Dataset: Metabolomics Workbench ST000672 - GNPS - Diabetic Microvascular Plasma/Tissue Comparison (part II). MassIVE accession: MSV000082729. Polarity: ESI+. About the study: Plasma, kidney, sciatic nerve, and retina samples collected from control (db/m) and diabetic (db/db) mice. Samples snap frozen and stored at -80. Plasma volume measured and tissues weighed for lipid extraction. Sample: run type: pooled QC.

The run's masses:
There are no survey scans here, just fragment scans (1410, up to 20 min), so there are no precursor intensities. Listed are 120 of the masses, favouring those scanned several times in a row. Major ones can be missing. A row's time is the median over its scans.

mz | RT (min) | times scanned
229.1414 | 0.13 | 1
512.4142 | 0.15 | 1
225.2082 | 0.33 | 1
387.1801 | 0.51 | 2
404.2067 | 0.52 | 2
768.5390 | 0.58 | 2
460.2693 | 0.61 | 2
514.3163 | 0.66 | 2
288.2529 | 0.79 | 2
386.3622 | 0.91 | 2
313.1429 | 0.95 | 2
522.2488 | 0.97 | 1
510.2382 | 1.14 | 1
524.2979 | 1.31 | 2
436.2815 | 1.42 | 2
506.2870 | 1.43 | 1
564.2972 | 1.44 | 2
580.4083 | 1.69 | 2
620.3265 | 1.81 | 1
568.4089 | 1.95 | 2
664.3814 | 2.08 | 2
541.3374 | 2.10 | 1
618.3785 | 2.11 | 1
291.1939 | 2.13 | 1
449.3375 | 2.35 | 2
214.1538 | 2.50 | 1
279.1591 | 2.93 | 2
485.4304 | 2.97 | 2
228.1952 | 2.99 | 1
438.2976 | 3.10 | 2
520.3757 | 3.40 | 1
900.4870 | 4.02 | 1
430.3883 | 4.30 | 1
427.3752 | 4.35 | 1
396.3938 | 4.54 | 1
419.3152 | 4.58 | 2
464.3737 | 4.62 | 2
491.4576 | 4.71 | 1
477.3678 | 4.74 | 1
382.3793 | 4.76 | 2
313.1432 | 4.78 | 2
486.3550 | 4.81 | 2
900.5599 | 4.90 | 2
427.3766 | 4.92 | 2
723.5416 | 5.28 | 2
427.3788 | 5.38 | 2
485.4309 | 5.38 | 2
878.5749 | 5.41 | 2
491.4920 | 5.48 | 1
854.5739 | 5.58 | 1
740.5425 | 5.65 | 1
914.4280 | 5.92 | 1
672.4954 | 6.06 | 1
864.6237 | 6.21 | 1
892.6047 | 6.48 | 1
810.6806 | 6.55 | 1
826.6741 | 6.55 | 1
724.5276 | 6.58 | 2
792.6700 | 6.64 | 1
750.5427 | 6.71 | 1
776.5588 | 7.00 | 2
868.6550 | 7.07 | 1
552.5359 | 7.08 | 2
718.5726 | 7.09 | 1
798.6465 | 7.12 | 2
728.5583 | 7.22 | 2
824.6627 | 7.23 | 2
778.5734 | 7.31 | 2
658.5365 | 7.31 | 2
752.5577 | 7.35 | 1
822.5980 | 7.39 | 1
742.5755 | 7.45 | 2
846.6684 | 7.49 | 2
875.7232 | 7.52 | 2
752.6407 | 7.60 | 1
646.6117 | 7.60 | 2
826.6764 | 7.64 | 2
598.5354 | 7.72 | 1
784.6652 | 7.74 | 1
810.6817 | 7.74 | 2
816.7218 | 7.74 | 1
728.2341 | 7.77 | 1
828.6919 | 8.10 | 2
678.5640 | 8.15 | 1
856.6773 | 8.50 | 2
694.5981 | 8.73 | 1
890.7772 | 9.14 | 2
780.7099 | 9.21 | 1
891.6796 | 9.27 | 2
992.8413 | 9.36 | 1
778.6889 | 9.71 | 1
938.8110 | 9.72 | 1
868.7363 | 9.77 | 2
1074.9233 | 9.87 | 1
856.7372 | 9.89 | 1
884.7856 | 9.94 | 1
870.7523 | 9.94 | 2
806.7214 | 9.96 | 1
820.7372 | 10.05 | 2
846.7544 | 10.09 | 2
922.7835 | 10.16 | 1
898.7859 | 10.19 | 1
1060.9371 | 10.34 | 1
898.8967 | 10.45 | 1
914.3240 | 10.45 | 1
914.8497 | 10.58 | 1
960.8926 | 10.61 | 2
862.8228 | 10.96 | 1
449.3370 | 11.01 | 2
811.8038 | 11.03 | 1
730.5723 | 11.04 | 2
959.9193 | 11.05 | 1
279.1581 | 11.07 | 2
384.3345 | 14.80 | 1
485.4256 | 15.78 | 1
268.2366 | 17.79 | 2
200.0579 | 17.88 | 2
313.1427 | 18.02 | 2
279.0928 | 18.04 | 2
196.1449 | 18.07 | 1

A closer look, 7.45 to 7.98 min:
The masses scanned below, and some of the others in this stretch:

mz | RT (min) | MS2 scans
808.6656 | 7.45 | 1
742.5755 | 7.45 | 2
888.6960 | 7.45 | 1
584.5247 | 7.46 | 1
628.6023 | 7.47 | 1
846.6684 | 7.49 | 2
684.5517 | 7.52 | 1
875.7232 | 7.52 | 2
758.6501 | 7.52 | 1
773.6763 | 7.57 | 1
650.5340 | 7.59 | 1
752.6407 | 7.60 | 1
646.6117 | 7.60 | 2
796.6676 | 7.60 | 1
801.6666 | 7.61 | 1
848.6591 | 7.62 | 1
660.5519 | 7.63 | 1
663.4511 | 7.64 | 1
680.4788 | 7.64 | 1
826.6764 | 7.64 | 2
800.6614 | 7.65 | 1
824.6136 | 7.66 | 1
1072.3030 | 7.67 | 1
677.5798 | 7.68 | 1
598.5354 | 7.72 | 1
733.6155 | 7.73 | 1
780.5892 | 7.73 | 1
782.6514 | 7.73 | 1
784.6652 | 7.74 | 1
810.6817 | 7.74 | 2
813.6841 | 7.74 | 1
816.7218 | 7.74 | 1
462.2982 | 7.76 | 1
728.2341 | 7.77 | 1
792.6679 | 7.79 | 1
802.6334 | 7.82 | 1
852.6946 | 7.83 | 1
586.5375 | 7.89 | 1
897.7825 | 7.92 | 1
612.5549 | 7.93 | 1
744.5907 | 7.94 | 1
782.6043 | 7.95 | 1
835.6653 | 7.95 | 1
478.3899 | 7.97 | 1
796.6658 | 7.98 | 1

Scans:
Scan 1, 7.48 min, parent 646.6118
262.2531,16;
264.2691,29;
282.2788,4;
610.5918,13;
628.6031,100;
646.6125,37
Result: Composition C42H80NO3+; not identified further. Confidence 0.99. Class: Sphingolipids.
Fragment ions:
262.2531 = C18H32N+
264.2691 = C18H34N+
282.2788 = C18H36NO+
610.5918 = C42H76NO+ (2 H2O lost)
628.6031 = C42H78NO2+ (H2O lost)
646.6125 = C42H80NO3+ precursor

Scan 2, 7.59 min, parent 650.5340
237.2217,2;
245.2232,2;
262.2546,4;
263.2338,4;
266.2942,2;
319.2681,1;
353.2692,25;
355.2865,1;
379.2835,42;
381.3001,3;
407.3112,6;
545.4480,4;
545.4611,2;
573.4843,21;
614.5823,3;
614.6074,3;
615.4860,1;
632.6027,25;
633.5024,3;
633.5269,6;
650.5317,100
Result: Tentative composition C39H72NO6+.
Fragment ions:
262.2546 = C18H32N+
353.2692 = C21H37O4+
379.2835 = C23H39O4+
381.3001 = C23H41O4+
573.4843 = C37H65O4+ (C2H7NO2 lost)
650.5317 = C39H72NO6+ precursor

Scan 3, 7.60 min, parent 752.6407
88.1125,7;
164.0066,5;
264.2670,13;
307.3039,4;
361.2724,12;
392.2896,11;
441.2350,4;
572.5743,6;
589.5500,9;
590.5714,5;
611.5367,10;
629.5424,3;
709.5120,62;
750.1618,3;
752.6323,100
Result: Tentative composition C45H86NO7+. Another ion of the same compound would help confirm this.

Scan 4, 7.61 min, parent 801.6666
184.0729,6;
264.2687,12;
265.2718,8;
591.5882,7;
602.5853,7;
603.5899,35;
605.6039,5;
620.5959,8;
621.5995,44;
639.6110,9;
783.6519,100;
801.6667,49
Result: Tentative composition C46H90NO9+. The selected precursor is its M+1 isotope peak.

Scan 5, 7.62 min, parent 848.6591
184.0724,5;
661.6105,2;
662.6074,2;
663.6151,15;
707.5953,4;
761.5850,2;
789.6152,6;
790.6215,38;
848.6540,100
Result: Composition C48H91NNaO9+; not identified further. Another ion of the same compound would help confirm this.

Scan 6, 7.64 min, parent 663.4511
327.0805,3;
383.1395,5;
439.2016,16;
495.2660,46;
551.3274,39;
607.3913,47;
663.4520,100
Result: Neutral formula C42H63O4P ([M+H]+); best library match Tris(2,4-di-tert-butylphenyl)phosphate, SMILES c1(C(C)(C)C)cc(C(C)(C)C)ccc1OP(=O)(Oc1ccc(C(C)(C)C)cc1C(C)(C)C)Oc1ccc(C(C)(C)C)cc1C(C)(C)C. No standard was run, so an isomer is possible.
Fragment ions:
383.1395 = C22H24O4P+
439.2016 = C26H32O4P+
495.2660 = C30H40O4P+
551.3274 = C34H48O4P+
607.3913 = C38H56O4P+ (C4H8 lost)
663.4520 = C42H64O4P+ precursor

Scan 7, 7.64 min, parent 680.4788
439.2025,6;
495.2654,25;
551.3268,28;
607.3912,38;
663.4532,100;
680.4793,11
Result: Appears at about the same time as scan 6, and the two masses fit one molecule, C42H63O4P, as [M+H]+ there and [M+NH4]+ here. [M+NH4]+ of C42H63O4P; probably Tris(2,4-di-tert-butylphenyl)phosphate, CC(C)(C)c1ccc(OP(=O)(Oc2ccc(C(C)(C)C)cc2C(C)(C)C)Oc2ccc(C(C)(C)C)cc2C(C)(C)C)c(C(C)(C)C)c1 or a near isomer. Confidence 0.78.
Fragment ions:
439.2025 = C26H32O4P+
495.2654 = C30H40O4P+
551.3268 = C34H48O4P+
607.3912 = C38H56O4P+ (C4H11N lost)
663.4532 = C42H64O4P+ (NH3 lost)
680.4793 = C42H67NO4P+ precursor
Candidates for C42H63O4P [M+NH4]+, with the chance of each:
Tris(2,4-di-tert-butylphenyl)phosphate, CC(C)(C)c1ccc(OP(=O)(Oc2ccc(C(C)(C)C)cc2C(C)(C)C)Oc2ccc(C(C)(C)C)cc2C(C)(C)C)c(C(C)(C)C)c1: 36%
tris(3,5-ditert-butylphenyl) phosphate, CC(C)(C)c1cc(OP(=O)(Oc2cc(C(C)(C)C)cc(C(C)(C)C)c2)Oc2cc(C(C)(C)C)cc(C(C)(C)C)c2)cc(C(C)(C)C)c1: 4%
other: 60%

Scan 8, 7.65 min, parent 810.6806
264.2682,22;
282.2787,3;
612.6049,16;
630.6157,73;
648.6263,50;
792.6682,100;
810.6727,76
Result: C48H91NO8, [M+H]+: HexCer 18:1;O2/24:1 or an isomer (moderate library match). Double-bond positions are not determined.
Fragment ions:
264.2682 = C18H34N+
282.2787 = C18H36NO+
630.6157 = C42H80NO2+
792.6682 = C48H90NO7+ (H2O lost)
810.6727 = C48H92NO8+ precursor

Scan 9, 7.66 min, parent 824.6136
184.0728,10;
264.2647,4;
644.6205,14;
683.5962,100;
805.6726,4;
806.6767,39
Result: Tentative composition C47H87NO8P+. Confidence 0.62.
Fragment ions:
184.0728 = C5H15NO4P+
644.6205 = C39H82NO5+
683.5962 = C45H79O4+

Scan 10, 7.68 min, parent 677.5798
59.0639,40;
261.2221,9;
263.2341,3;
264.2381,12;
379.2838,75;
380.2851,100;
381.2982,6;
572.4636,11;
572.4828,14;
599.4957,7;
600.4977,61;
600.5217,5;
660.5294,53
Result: Tentative composition C41H77N2O5+. Another ion of the same compound would help confirm this.

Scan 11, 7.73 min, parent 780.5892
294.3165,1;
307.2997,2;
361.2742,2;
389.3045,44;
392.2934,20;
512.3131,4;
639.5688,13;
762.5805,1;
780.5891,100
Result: Tentatively the lipid PE O-40:5 (C45H82NO7P, [M+H]+). Confidence 0.52.
Fragment ions:
361.2742 = C23H37O3+
389.3045 = C25H41O3+
512.3131 = C27H47NO6P+
639.5688 = C43H75O3+
780.5891 = C45H83NO7P+ precursor

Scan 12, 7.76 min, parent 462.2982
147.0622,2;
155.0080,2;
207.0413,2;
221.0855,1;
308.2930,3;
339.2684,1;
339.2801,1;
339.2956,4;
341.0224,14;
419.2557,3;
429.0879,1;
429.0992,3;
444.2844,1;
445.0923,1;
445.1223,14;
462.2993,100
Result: Reads as siloxane background ion. This scan alone may not settle the call. Confidence 0.85.

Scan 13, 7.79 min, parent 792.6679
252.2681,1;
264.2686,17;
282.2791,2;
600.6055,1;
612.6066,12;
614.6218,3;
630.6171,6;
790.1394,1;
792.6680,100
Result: Comes out with scan 8, and together they fit one molecule, C48H91NO8, as [M+H]+ there and [M+H-H2O]+ here. Tentatively the lipid HexCer 42:2;O2 (C48H91NO8, [M+H-H2O]+). Confidence 0.60.
Fragment ions:
252.2681 = C17H34N+
264.2686 = C18H34N+
282.2791 = C18H36NO+
600.6055 = C41H78NO+
612.6066 = C42H78NO+
614.6218 = C42H80NO+
630.6171 = C42H80NO2+
792.6680 = C48H90NO7+ precursor

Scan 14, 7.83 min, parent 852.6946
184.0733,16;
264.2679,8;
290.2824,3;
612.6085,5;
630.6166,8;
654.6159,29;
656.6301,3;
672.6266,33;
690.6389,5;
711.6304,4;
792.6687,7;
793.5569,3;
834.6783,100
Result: Likely formula C50H93NO9 ([M+H]+, ion C50H94NO9+). Confidence 0.96.
Fragment ions:
264.2679 = C18H34N+
612.6085 = C42H78NO+
630.6166 = C42H80NO2+
690.6389 = C44H84NO4+
792.6687 = C48H90NO7+ (C2H4O2 lost)
834.6783 = C50H92NO8+ (H2O lost)

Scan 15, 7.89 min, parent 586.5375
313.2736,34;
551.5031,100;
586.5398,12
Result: Likely formula C35H68O5 ([M+NH4]+, ion C35H72NO5+). Confidence 0.99.
Fragment ions:
313.2736 = C19H37O3+
551.5031 = C35H67O4+ (H2O + NH3 lost)
586.5398 = C35H72NO5+ precursor

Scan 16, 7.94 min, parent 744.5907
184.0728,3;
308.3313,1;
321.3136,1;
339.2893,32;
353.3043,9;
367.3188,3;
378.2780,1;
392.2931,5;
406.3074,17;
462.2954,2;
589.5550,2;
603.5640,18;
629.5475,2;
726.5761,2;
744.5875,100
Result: Composition C42H83NO7P+; not identified further. Confidence 0.99. Class: Glycerophospholipids.
Fragment ions:
184.0728 = C5H15NO4P+
321.3136 = C22H41O+
339.2893 = C21H39O3+
353.3043 = C22H41O3+
367.3188 = C23H43O3+
406.3074 = C21H45NO4P+
462.2954 = C23H45NO6P+
589.5550 = C39H73O3+
629.5475 = C41H73O4+
726.5761 = C42H81NO6P+ (H2O lost)
744.5875 = C42H83NO7P+ precursor

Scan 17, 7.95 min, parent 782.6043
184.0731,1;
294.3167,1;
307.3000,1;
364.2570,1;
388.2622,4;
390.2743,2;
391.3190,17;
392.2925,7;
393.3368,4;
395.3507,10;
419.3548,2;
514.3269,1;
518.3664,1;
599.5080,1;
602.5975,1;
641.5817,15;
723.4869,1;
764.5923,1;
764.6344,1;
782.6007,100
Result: Composition C45H85NO7P+; not identified further. Confidence 0.99. Class: Glycerophospholipids.
Fragment ions:
184.0731 = C5H15NO4P+
294.3167 = C20H40N+
390.2743 = C24H38O4+•
391.3190 = C25H43O3+
393.3368 = C25H45O3+
395.3507 = C25H47O3+
514.3269 = C27H49NO6P+
764.5923 = C45H83NO6P+ (H2O lost)
782.6007 = C45H85NO7P+ precursor

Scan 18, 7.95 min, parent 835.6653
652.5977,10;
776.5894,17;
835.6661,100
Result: Lipid SM 42:2;O2 (C47H93N2O6P, [M+Na]+); chains and positions are not fixed. Confidence 0.99.
Fragment ions:
776.5894 = C44H84NNaO6P+ (C3H9N lost)
835.6661 = C47H93N2NaO6P+ precursor

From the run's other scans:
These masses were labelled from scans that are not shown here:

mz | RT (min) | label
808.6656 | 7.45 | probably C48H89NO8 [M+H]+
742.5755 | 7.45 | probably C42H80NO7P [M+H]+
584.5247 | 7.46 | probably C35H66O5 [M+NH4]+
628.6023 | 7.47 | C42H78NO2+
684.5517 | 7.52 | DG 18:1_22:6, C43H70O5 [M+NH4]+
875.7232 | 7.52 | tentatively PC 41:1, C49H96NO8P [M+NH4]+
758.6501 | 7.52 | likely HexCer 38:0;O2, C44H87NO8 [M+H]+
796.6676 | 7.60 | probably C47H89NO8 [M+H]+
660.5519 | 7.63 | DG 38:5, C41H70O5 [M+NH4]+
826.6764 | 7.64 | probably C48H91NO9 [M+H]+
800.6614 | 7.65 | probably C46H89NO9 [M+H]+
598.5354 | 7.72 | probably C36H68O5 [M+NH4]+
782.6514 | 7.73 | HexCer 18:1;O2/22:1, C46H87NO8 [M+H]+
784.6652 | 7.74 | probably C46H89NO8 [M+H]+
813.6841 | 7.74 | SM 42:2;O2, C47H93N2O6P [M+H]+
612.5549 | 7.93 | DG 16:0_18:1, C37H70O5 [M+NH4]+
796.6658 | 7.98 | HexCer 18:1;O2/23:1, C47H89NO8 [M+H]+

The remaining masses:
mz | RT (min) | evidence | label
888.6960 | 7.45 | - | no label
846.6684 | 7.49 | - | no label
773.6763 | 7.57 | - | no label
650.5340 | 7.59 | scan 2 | tentatively C39H72NO6+
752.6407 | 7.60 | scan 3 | tentatively C45H86NO7+
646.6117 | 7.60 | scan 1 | C42H80NO3+
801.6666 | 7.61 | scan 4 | perhaps an isotope peak of C46H90NO9+
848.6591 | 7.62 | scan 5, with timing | probably [M+Na]+ of the molecule that gives 826.6764 (C48H91NO9)
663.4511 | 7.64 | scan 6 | putatively Tris(2,4-di-tert-butylphenyl)phosphate, C42H63O4P [M+H]+, usually a lab contaminant
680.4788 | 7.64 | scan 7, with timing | probably [M+NH4]+ of the molecule that gives 663.4511 (putatively Tris(2,4-di-tert-butylphenyl)phosphate), usually a lab contaminant
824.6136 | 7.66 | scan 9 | tentatively C47H87NO8P+
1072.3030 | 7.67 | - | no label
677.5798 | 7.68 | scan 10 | tentatively C41H77N2O5+
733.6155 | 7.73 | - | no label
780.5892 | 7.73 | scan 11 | tentatively PE O-40:5, C45H82NO7P [M+H]+
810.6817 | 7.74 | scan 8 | tentatively HexCer 18:1;O2/24:1 or an isomer, C48H91NO8 [M+H]+
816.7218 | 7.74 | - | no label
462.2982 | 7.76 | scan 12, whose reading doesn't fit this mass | no label
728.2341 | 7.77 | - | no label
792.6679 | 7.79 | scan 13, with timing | probably [M+H-H2O]+ of the molecule that gives 810.6817 (tentatively HexCer 18:1;O2/24:1 or an isomer)
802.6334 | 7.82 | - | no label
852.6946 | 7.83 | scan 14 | probably C50H93NO9 [M+H]+
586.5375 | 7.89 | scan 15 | probably C35H68O5 [M+NH4]+
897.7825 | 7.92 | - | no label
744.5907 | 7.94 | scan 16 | C42H83NO7P+
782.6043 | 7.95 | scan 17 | C45H85NO7P+
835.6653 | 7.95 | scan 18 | SM 42:2;O2, C47H93N2O6P [M+Na]+
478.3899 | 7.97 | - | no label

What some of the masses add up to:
- At 7.64 min, 2 masses probably come from one molecule, putatively Tris(2,4-di-tert-butylphenyl)phosphate (C42H63O4P), usually a lab contaminant: 663.4511 [M+H]+ and 680.4788 [M+NH4]+.
- At 7.64 min, 2 masses probably come from one molecule, C48H91NO9: 826.6764 [M+H]+ and 848.6591 [M+Na]+.
- At 7.74 min, 2 masses probably come from one molecule, tentatively HexCer 18:1;O2/24:1 or an isomer (C48H91NO8): 810.6817 [M+H]+ and 792.6679 [M+H-H2O]+.